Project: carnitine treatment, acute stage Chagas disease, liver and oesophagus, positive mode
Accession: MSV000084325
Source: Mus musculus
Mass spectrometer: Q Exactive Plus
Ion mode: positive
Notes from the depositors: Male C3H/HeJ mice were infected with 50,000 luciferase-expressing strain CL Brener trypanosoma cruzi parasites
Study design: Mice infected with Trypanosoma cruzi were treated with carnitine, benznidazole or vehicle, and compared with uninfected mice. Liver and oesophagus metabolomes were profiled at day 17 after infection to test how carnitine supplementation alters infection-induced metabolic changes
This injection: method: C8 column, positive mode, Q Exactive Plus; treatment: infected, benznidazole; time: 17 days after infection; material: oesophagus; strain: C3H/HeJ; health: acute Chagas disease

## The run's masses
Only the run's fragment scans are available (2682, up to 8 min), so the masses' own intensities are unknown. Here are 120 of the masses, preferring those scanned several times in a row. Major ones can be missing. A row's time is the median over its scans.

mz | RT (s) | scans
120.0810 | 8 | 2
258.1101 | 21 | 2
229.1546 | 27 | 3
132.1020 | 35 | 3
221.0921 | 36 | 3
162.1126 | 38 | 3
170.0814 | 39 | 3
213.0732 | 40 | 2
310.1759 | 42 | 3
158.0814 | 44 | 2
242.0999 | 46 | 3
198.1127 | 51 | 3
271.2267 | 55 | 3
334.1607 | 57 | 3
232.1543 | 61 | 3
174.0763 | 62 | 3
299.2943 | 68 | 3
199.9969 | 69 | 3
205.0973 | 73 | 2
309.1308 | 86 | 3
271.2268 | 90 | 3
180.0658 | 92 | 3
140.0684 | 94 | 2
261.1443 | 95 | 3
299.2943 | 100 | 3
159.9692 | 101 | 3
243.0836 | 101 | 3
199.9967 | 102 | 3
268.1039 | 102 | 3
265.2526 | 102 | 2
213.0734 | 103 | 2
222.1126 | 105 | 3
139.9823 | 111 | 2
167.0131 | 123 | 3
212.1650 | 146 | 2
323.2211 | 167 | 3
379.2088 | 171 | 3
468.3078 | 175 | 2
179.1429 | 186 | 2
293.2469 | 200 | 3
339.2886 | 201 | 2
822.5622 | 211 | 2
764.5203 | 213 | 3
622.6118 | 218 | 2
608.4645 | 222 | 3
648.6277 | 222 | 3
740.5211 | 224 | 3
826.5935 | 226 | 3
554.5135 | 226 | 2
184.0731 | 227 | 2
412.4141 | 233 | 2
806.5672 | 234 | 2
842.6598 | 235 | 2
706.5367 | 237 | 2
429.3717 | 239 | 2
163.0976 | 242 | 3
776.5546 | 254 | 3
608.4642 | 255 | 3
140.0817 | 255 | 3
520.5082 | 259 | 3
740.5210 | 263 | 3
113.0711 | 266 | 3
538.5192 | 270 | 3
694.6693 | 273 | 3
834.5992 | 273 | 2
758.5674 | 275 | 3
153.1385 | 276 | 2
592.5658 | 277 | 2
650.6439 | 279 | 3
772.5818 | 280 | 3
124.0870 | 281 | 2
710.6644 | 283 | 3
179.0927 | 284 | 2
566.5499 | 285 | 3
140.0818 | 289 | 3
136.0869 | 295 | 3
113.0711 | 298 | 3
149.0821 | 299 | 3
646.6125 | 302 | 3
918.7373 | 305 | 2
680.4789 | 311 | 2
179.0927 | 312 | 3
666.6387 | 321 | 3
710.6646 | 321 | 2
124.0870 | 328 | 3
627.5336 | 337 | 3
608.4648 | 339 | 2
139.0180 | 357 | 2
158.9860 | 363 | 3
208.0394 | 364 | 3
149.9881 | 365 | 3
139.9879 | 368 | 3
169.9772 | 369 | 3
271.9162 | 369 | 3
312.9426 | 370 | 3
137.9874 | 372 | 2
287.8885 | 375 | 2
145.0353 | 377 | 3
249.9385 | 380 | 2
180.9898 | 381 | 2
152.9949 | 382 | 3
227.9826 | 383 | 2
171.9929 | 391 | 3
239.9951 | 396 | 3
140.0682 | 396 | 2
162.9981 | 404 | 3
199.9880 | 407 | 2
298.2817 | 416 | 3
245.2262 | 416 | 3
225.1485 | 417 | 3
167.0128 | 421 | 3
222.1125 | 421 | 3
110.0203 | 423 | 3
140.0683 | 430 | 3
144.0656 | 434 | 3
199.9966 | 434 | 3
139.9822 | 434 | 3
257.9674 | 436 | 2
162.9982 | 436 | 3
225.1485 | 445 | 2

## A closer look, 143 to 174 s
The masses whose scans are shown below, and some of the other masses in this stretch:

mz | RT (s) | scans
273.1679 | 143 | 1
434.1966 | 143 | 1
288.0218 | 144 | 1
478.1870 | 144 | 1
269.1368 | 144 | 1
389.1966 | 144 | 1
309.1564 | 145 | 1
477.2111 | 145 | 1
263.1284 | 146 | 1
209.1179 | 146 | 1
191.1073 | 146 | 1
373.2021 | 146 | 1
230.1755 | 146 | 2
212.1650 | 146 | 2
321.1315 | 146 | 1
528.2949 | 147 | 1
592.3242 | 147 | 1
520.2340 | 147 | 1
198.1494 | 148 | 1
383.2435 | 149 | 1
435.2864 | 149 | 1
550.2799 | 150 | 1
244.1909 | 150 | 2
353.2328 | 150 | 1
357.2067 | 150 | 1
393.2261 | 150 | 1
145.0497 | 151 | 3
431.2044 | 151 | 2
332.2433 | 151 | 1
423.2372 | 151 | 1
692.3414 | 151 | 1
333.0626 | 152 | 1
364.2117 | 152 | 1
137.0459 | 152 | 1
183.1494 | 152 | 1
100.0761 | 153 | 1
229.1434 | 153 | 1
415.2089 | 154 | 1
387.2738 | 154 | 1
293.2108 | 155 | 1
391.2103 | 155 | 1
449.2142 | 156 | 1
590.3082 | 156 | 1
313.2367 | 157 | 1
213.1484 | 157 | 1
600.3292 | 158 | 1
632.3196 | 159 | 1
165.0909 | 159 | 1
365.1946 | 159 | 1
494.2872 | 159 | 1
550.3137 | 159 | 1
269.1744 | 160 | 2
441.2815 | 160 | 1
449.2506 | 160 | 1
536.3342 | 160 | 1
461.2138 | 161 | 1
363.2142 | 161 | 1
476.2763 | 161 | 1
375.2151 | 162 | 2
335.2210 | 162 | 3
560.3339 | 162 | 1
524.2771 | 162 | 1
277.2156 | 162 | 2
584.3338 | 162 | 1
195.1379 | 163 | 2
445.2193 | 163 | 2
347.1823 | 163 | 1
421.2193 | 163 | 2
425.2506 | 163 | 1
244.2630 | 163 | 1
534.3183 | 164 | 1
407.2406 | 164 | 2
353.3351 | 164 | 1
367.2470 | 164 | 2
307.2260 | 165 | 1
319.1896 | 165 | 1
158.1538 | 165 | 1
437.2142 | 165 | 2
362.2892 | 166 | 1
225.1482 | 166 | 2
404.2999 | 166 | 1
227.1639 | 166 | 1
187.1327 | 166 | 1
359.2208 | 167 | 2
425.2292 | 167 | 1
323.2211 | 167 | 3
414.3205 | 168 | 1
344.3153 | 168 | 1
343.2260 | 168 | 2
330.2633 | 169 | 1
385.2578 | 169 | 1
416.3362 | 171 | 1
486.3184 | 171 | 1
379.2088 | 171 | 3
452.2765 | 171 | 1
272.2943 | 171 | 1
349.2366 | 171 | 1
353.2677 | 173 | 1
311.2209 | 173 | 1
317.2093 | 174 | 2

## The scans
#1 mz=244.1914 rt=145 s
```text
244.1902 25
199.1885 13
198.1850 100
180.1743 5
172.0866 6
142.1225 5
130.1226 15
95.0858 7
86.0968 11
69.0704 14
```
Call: C13H26NO3+; most likely C13H25NO3 as [M+H]+. No structure assigned.
Peak assignments: 69.0704 C5H9+; 86.0968 C5H12N+; 95.0858 C7H11+; 130.1226 C7H16NO+; 142.1225 C8H16NO+; 180.1743 C12H22N+ (CH2O2 + H2O lost); 198.1850 C12H24NO+ (CH2O2 lost); 244.1902 C13H26NO3+ (precursor)

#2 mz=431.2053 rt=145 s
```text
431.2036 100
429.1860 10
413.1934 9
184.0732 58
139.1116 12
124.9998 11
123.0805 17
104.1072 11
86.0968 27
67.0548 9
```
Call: Fragments with one fitting formula: 104.1072 C5H14NO+, 86.0968 C5H12N+, 67.0548 C5H7+.

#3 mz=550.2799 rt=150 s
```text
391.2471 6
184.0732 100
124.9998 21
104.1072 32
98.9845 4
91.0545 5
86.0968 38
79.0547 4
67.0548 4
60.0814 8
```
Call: Fragments with one fitting formula: 104.1072 C5H14NO+, 86.0968 C5H12N+, 60.0814 C3H10N+. Tentative formulas, best first: C27H45NNaO7S+ 0.21.

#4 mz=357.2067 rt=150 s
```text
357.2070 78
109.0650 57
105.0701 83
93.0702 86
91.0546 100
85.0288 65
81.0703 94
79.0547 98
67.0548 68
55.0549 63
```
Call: Fragments with one fitting formula: 109.0650 C7H9O+, 105.0701 C8H9+, 93.0702 C7H9+, 91.0546 C7H7+, 85.0288 C4H5O2+, 81.0703 C6H9+, 79.0547 C6H7+, 67.0548 C5H7+, 55.0549 C4H7+.

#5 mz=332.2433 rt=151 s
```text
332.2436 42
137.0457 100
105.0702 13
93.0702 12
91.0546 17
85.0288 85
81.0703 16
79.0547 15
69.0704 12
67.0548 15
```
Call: Lipid: CAR 10:0;O (C17H33NO5, [M+H]+).
Peak assignments: 67.0548 C5H7+; 69.0704 C5H9+; 79.0547 C6H7+; 81.0703 C6H9+; 85.0288 C4H5O2+; 91.0546 C7H7+; 93.0702 C7H9+; 105.0702 C8H9+; 137.0457 C4H9O5+; 332.2436 C17H34NO5+ (precursor)

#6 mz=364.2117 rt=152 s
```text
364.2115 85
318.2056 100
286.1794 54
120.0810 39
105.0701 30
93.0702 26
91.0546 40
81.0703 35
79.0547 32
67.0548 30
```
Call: C20H30NO5+; most likely C20H29NO5 as [M+H]+. No structure assigned.
Peak assignments: 67.0548 C5H7+; 79.0547 C6H7+; 81.0703 C6H9+; 91.0546 C7H7+; 93.0702 C7H9+; 105.0701 C8H9+; 120.0810 C8H10N+; 286.1794 C18H24NO2+ (C2H6O3 lost); 318.2056 C19H28NO3+ (CH2O2 lost); 364.2115 C20H30NO5+ (precursor)

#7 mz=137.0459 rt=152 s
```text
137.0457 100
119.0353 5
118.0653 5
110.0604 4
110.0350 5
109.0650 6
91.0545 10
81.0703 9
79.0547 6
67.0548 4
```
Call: The ion is C5H5N4O+. This scan alone may not settle the call.

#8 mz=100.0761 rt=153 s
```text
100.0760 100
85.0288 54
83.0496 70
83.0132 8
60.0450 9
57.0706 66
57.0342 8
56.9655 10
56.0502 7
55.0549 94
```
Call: The ion is C5H10NO+.
Peak assignments: 55.0549 C4H7+ (CH3NO lost); 56.0502 C3H6N+ (C2H4O lost); 57.0342 C3H5O+ (C2H5N lost); 57.0706 C4H9+ (HNCO lost); 60.0450 C2H6NO+ (C3H4 lost); 83.0496 C5H7O+ (NH3 lost); 100.0760 C5H10NO+ (precursor)

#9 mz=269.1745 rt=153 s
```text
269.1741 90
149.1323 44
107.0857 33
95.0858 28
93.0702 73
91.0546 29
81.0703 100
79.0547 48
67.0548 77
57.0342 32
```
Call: The ion is C15H25O4+.
Peak assignments: 57.0342 C3H5O+; 67.0548 C5H7+; 79.0547 C6H7+; 81.0703 C6H9+; 91.0546 C7H7+; 93.0702 C7H9+; 95.0858 C7H11+; 107.0857 C8H11+; 149.1323 C11H17+; 269.1741 C15H25O4+ (precursor)

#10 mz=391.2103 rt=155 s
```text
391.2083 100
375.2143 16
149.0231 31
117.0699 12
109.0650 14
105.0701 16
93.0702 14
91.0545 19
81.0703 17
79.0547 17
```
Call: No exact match. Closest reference: 2(3H)-Furanone, 5-[4-[1-(acetyloxy)-4-oxo-5-[(2Z)-2-penten-1-yl]-2-cyclopenten-1-yl]butyl]dihydro-, CCC=CCC1C(=O)C=CC1(CCCCC1CCC(=O)O1)OC(C)=O ([M+H]+ 349.2010), shifted by +42.0106 (+C2H2O). Likely C22H30O6, observed as [M+H]+. Treat the relationship as a lead only.
Peak assignments: 79.0547 C6H7+; 81.0703 C6H9+; 91.0545 C7H7+; 93.0702 C7H9+; 105.0701 C8H9+; 109.0650 C7H9O+; 117.0699 C9H9+; 391.2083 C22H31O6+ (precursor)

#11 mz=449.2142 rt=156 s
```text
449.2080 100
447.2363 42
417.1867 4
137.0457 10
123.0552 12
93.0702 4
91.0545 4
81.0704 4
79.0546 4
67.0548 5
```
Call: Fragments with one fitting formula: 93.0702 C7H9+, 91.0545 C7H7+, 81.0704 C6H9+, 79.0546 C6H7+, 67.0548 C5H7+.

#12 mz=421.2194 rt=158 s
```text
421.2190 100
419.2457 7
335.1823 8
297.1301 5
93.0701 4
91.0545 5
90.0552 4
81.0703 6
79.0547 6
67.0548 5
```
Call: C21H34NaO7+; most likely C21H34O7 as [M+Na]+. No structure assigned.
Peak assignments: 67.0548 C5H7+; 79.0547 C6H7+; 81.0703 C6H9+; 91.0545 C7H7+; 93.0701 C7H9+; 297.1301 C13H22NaO6+; 335.1823 C17H28NaO5+ (C4H6O2 lost); 421.2190 C21H34NaO7+ (precursor)

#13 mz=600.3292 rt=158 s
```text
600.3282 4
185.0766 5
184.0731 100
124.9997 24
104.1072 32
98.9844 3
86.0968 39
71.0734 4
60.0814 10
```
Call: C30H51NO9P+; most likely C30H50NO9P as [M+H]+. No structure assigned. Class: Glycerophospholipids.
Peak assignments: 60.0814 C3H10N+; 86.0968 C5H12N+; 104.1072 C5H14NO+; 124.9997 C2H6O4P+; 184.0731 C5H15NO4P+; 600.3282 C30H51NO9P+ (precursor)

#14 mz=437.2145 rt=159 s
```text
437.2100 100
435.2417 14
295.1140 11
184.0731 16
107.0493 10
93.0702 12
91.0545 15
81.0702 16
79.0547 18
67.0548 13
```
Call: Fragments with one fitting formula: 107.0493 C7H7O+, 93.0702 C7H9+, 91.0545 C7H7+, 81.0702 C6H9+, 79.0547 C6H7+, 67.0548 C5H7+.

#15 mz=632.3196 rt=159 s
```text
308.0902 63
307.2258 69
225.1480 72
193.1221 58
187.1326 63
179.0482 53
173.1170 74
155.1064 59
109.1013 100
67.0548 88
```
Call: Fragments with one fitting formula: 109.1013 C8H13+, 67.0548 C5H7+.

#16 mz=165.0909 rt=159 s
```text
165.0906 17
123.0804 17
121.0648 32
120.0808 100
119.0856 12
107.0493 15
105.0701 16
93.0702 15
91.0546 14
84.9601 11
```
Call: Losses from the precursor: C2H2O to 123.0804, CH2O2 to 119.0856, C2H4O2 to 105.0701. Fragments with one fitting formula: 120.0808 C8H10N+, 119.0856 C9H11+, 107.0493 C7H7O+, 105.0701 C8H9+, 93.0702 C7H9+, 91.0546 C7H7+.

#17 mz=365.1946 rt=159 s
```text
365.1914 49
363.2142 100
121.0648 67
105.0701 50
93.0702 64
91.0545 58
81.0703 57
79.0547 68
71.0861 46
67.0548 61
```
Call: Best ion formula, uncertain: C20H29O6+.
Peak assignments: 67.0548 C5H7+; 71.0861 C5H11+; 79.0547 C6H7+; 81.0703 C6H9+; 91.0545 C7H7+; 93.0702 C7H9+; 105.0701 C8H9+; 121.0648 C8H9O+

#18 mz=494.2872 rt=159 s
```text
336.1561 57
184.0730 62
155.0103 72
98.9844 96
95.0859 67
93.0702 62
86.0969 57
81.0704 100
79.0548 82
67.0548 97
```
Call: A weak lead: LPE 18:2;O, C23H44NO8P, [M+H]+.
Peak assignments: 67.0548 C5H7+; 79.0548 C6H7+; 81.0704 C6H9+; 86.0969 C5H12N+; 93.0702 C7H9+; 95.0859 C7H11+; 98.9844 H4O4P+; 155.0103 C3H8O5P+; 184.0730 C5H15NO4P+; 336.1561 C14H27NO6P+

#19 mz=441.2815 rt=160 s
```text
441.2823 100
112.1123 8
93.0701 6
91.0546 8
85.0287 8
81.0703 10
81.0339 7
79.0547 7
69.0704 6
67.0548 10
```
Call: Fragments with one fitting formula: 112.1123 C7H14N+, 93.0701 C7H9+, 91.0546 C7H7+, 85.0287 C4H5O2+, 81.0703 C6H9+, 81.0339 C5H5O+, 79.0547 C6H7+, 69.0704 C5H9+, 67.0548 C5H7+.

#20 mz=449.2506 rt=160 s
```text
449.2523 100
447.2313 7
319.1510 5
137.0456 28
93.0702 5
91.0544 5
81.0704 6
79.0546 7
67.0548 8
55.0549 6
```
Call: Fragments with one fitting formula: 93.0702 C7H9+, 91.0544 C7H7+, 81.0704 C6H9+, 79.0546 C6H7+, 67.0548 C5H7+, 55.0549 C4H7+.

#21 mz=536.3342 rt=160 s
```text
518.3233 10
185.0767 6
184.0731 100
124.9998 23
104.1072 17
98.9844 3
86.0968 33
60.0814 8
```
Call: C26H51NO8P+; most likely C26H50NO8P as [M+H]+. No structure assigned. Class: Glycerophospholipids.
Peak assignments: 60.0814 C3H10N+; 86.0968 C5H12N+; 104.1072 C5H14NO+; 124.9998 C2H6O4P+; 184.0731 C5H15NO4P+; 518.3233 C26H49NO7P+ (H2O lost)

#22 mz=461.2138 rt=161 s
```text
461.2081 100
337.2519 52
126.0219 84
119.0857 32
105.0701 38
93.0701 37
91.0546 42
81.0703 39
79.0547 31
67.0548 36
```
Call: Fragments with one fitting formula: 119.0857 C9H11+, 105.0701 C8H9+, 93.0701 C7H9+, 91.0546 C7H7+, 81.0703 C6H9+, 79.0547 C6H7+, 67.0548 C5H7+. Tentative formulas, best first: C19H34N4O7P+ 0.16.

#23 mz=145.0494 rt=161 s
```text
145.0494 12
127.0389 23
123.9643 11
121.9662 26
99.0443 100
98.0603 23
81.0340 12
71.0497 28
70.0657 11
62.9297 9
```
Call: Losses from the precursor: H2O to 127.0389, CH2O2 to 99.0443, CH2O2 + H2O to 81.0340, C2H2O3 to 71.0497. Fragments with one fitting formula: 99.0443 C5H7O2+, 81.0340 C5H5O+, 71.0497 C4H7O+.

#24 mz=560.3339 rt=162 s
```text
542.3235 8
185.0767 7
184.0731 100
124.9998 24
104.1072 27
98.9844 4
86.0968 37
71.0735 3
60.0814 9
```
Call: C28H51NO8P+; most likely C28H50NO8P as [M+H]+. No structure assigned. Class: Glycerophospholipids.
Peak assignments: 60.0814 C3H10N+; 86.0968 C5H12N+; 104.1072 C5H14NO+; 124.9998 C2H6O4P+; 184.0731 C5H15NO4P+; 542.3235 C28H49NO7P+ (H2O lost)

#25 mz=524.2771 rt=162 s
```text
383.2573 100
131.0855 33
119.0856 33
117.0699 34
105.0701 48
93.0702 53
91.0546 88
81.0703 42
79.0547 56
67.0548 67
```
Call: Tentative formulas, best first: C27H43NO7P+ 0.62. If right, neutral C27H42NO7P, [M+H]+. If C27H43NO7P+: assigned product ions: 131.0855 C10H11+, 119.0856 C9H11+, 117.0699 C9H9+, 105.0701 C8H9+, 93.0702 C7H9+, 91.0546 C7H7+, 81.0703 C6H9+, 79.0547 C6H7+, 67.0548 C5H7+. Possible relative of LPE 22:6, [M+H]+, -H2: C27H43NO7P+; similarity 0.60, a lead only.

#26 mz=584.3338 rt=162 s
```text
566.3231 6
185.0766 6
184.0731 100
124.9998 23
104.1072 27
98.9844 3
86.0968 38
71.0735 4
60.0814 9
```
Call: A weak lead: LPC 22:6;O, C30H50NO8P, [M+H]+.
Peak assignments: 60.0814 C3H10N+; 86.0968 C5H12N+; 104.1072 C5H14NO+; 124.9998 C2H6O4P+; 184.0731 C5H15NO4P+; 566.3231 C30H49NO7P+ (H2O lost)

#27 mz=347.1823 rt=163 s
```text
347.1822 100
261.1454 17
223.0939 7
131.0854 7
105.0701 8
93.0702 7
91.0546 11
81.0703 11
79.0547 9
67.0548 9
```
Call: Best ion formula, uncertain: C18H28NaO5+.
Peak assignments: 67.0548 C5H7+; 79.0547 C6H7+; 81.0703 C6H9+; 91.0546 C7H7+; 93.0702 C7H9+; 105.0701 C8H9+; 131.0854 C10H11+; 223.0939 C10H16NaO4+; 261.1454 C14H22NaO3+ (C4H6O2 lost); 347.1822 C18H28NaO5+ (precursor)

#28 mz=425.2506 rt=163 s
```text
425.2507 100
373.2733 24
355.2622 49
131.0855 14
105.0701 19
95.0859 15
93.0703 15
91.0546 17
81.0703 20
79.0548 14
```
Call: C21H38NaO7+; most likely C21H38O7 as [M+Na]+. No structure assigned. This scan alone may not settle the call.
Peak assignments: 79.0548 C6H7+; 81.0703 C6H9+; 91.0546 C7H7+; 93.0703 C7H9+; 95.0859 C7H11+; 105.0701 C8H9+; 131.0855 C10H11+; 425.2507 C21H38NaO7+ (precursor)

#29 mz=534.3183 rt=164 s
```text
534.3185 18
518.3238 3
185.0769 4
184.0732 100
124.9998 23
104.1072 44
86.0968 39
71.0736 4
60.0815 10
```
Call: Likely the lipid PC 18:2 (C26H48NO8P, [M+H]+).
Peak assignments: 60.0815 C3H10N+; 86.0968 C5H12N+; 104.1072 C5H14NO+; 124.9998 C2H6O4P+; 184.0732 C5H15NO4P+; 534.3185 C26H49NO8P+ (precursor)

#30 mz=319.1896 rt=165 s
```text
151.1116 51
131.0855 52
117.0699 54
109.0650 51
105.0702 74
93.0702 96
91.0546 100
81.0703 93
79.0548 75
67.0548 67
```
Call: C19H27O4+; most likely C19H26O4 as [M+H]+. No structure assigned.
Peak assignments: 67.0548 C5H7+; 79.0548 C6H7+; 81.0703 C6H9+; 91.0546 C7H7+; 93.0702 C7H9+; 105.0702 C8H9+; 109.0650 C7H9O+; 117.0699 C9H9+; 131.0855 C10H11+; 151.1116 C10H15O+

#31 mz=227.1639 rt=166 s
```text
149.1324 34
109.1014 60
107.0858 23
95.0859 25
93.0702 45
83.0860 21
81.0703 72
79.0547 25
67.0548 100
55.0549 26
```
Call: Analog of FA 18:3;O; mass difference -68.0626, -C5H8. Likely C13H22O3, observed as [M+H]+. Treat the relationship as a lead only.
Peak assignments: 55.0549 C4H7+; 67.0548 C5H7+; 79.0547 C6H7+; 81.0703 C6H9+; 83.0860 C6H11+; 93.0702 C7H9+; 95.0859 C7H11+; 107.0858 C8H11+; 109.1014 C8H13+; 149.1324 C11H17+ (C2H6O3 lost)

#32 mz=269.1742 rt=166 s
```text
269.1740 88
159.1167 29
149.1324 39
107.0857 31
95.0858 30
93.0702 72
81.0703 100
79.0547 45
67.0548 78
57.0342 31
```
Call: The ion is C15H25O4+.
Peak assignments: 57.0342 C3H5O+; 67.0548 C5H7+; 79.0547 C6H7+; 81.0703 C6H9+; 93.0702 C7H9+; 95.0858 C7H11+; 107.0857 C8H11+; 149.1324 C11H17+; 159.1167 C12H15+; 269.1740 C15H25O4+ (precursor)

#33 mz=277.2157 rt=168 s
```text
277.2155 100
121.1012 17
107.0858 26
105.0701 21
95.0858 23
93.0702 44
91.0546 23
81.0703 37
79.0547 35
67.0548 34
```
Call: The ion is C18H29O2+.
Peak assignments: 67.0548 C5H7+; 79.0547 C6H7+; 81.0703 C6H9+; 91.0546 C7H7+; 93.0702 C7H9+; 95.0858 C7H11+; 105.0701 C8H9+; 107.0858 C8H11+; 121.1012 C9H13+; 277.2155 C18H29O2+ (precursor)

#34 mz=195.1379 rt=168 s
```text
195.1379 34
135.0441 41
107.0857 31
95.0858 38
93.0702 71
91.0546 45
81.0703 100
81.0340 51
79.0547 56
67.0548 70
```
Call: The ion is C12H19O2+.
Peak assignments: 67.0548 C5H7+; 79.0547 C6H7+; 81.0340 C5H5O+; 81.0703 C6H9+; 91.0546 C7H7+; 93.0702 C7H9+; 95.0858 C7H11+; 107.0857 C8H11+ (C4H8O2 lost); 195.1379 C12H19O2+ (precursor)

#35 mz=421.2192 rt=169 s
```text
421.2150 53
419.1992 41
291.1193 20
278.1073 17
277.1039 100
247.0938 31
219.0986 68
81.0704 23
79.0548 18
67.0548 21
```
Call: Fragments with one fitting formula: 81.0704 C6H9+, 79.0548 C6H7+, 67.0548 C5H7+.

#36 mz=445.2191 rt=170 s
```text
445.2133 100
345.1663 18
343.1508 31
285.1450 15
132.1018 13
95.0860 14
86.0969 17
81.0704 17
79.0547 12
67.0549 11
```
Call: Fragments with one fitting formula: 95.0860 C7H11+, 86.0969 C5H12N+, 81.0704 C6H9+, 79.0547 C6H7+, 67.0549 C5H7+. Tentative formulas, best first: C20H33N2O9+ 0.09.

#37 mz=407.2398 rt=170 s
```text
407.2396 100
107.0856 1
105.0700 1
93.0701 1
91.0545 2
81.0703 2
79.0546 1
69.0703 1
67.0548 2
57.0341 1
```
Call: C21H36NaO6+; most likely C21H36O6 as [M+Na]+. No structure assigned.
Peak assignments: 57.0341 C3H5O+; 67.0548 C5H7+; 69.0703 C5H9+; 79.0546 C6H7+; 81.0703 C6H9+; 91.0545 C7H7+; 93.0701 C7H9+; 105.0700 C8H9+; 107.0856 C8H11+; 407.2396 C21H36NaO6+ (precursor)

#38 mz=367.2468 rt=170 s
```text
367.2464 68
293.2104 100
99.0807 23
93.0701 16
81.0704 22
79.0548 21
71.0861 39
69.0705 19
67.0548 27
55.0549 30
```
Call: The ion is C21H35O5+.
Peak assignments: 55.0549 C4H7+; 67.0548 C5H7+; 69.0705 C5H9+; 71.0861 C5H11+; 79.0548 C6H7+; 81.0704 C6H9+; 93.0701 C7H9+; 99.0807 C6H11O+; 293.2104 C18H29O3+ (C3H6O2 lost); 367.2464 C21H35O5+ (precursor)

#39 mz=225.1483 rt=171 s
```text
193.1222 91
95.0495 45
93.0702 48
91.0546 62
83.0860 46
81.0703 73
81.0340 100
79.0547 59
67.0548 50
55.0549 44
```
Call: C13H21O3+; most likely C13H20O3 as [M+H]+. No structure assigned. Class: Fatty Acyls.
Structure candidates for C13H20O3 [M+H]+, most likely first: methyl 8-(furan-2-yl)octanoate, COC(=O)CCCCCCCc1ccco1: 0.19; Methyl jasmonate, CCC=CCC1C(=O)CCC1CC(=O)OC: 0.03; something else: 0.78
Peak assignments: 55.0549 C4H7+; 67.0548 C5H7+; 79.0547 C6H7+; 81.0340 C5H5O+; 81.0703 C6H9+; 83.0860 C6H11+; 91.0546 C7H7+; 93.0702 C7H9+; 95.0495 C6H7O+; 193.1222 C12H17O2+ (CH4O lost)

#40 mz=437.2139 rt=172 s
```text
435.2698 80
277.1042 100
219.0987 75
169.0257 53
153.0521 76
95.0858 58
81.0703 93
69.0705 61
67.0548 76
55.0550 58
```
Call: Best ion formula, uncertain: C21H34NaO8+.
Peak assignments: 55.0550 C4H7+; 67.0548 C5H7+; 69.0705 C5H9+; 81.0703 C6H9+; 95.0858 C7H11+; 153.0521 C6H10NaO3+; 219.0987 C11H16NaO3+; 277.1042 C13H18NaO5+

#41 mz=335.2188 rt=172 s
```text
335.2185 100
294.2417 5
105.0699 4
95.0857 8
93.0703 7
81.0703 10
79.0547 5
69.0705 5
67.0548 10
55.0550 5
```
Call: C18H32NaO4+; most likely C18H32O4 as [M+Na]+. No structure assigned.
Peak assignments: 55.0550 C4H7+; 67.0548 C5H7+; 69.0705 C5H9+; 79.0547 C6H7+; 81.0703 C6H9+; 93.0703 C7H9+; 95.0857 C7H11+; 105.0699 C8H9+; 335.2185 C18H32NaO4+ (precursor)

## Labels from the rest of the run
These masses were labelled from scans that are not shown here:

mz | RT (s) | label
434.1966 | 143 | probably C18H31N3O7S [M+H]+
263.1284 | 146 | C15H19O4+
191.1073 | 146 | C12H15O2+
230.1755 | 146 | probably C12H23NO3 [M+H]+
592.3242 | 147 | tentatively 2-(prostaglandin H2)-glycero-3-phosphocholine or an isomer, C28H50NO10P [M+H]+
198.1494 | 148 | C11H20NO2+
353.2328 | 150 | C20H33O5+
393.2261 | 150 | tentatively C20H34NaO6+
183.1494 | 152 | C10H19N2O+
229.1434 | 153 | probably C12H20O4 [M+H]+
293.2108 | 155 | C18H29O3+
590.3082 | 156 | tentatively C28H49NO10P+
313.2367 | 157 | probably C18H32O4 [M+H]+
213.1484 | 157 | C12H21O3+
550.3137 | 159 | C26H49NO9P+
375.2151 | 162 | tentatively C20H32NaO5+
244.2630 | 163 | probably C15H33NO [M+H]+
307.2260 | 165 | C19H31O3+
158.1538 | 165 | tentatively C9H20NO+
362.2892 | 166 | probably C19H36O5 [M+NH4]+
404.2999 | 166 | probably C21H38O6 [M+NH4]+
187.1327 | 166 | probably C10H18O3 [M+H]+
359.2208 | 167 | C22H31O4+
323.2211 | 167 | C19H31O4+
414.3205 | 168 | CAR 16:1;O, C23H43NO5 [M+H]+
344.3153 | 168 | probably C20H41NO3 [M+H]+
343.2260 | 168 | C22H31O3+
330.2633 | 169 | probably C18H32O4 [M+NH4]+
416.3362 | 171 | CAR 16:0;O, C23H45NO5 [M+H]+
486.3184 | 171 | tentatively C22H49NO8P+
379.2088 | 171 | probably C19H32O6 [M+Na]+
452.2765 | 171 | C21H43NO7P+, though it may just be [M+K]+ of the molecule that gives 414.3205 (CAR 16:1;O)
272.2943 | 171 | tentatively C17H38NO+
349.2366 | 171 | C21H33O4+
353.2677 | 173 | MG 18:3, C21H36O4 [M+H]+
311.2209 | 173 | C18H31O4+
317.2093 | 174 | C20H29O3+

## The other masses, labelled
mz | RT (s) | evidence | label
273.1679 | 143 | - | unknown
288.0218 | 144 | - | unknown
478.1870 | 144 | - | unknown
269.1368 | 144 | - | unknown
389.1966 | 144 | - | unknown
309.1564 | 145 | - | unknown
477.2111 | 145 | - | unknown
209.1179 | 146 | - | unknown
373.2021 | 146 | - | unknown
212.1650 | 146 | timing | probably [M+H-H2O]+ of the molecule that gives 230.1755 (C12H23NO3)
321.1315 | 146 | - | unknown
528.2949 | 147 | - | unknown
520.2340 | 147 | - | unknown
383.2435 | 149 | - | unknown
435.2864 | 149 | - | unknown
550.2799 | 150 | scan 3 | unknown
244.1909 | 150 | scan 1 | probably C13H25NO3 [M+H]+
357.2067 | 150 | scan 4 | unknown
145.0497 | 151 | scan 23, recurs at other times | unknown (perhaps background, or a peak's tail)
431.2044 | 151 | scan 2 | unknown
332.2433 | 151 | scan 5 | CAR 10:0;O, C17H33NO5 [M+H]+
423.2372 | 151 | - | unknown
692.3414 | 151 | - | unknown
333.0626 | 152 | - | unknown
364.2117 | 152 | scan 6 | probably C20H29NO5 [M+H]+
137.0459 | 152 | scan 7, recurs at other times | probably C5H5N4O+ (perhaps background, or a peak's tail)
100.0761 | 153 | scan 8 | C5H10NO+
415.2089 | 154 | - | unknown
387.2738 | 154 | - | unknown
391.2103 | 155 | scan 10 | probably C22H30O6 [M+H]+
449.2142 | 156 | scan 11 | unknown
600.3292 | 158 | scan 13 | probably C30H50NO9P [M+H]+
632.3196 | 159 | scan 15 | unknown
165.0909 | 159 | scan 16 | unknown
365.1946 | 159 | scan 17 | tentatively C20H29O6+
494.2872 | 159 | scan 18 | tentatively LPE 18:2;O, C23H44NO8P [M+H]+
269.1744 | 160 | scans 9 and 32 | C15H25O4+
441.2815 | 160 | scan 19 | unknown
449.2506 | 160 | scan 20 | unknown
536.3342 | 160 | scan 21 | probably C26H50NO8P [M+H]+
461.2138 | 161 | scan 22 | unknown
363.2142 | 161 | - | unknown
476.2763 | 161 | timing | probably [M+H-H2O]+ of the molecule that gives 494.2872 (tentatively LPE 18:2;O)
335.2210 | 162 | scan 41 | probably C18H32O4 [M+Na]+
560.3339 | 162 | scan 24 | probably C28H50NO8P [M+H]+
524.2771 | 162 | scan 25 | unknown
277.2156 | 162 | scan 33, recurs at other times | C18H29O2+ (perhaps background, or a peak's tail)
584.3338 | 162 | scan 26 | tentatively LPC 22:6;O, C30H50NO8P [M+H]+
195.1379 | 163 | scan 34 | C12H19O2+
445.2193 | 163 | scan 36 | unknown
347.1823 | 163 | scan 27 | tentatively C18H28NaO5+
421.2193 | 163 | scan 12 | probably C21H34O7 [M+Na]+
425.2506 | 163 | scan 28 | probably C21H38O7 [M+Na]+
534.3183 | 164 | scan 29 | likely PC 18:2, C26H48NO8P [M+H]+
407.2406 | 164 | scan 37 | probably C21H36O6 [M+Na]+
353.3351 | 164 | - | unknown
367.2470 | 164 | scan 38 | C21H35O5+
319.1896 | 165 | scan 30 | probably C19H26O4 [M+H]+
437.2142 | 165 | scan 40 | tentatively C21H34NaO8+
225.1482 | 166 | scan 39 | probably C13H20O3 [M+H]+
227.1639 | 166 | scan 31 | probably C13H22O3 [M+H]+
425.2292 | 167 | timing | probably [M+K]+ of the molecule that gives 404.2999 (C21H38O6)
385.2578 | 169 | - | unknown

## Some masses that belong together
- At 146 s, 2 masses probably come from one molecule, C12H23NO3: 230.1755 [M+H]+ and 212.1650 [M+H-H2O]+.
- At 159 s, 2 masses probably come from one molecule, tentatively LPE 18:2;O (C23H44NO8P): 494.2872 [M+H]+ and 476.2763 [M+H-H2O]+.
- At 166 s, 2 masses probably come from one molecule, C21H38O6: 404.2999 [M+NH4]+ and 425.2292 [M+K]+.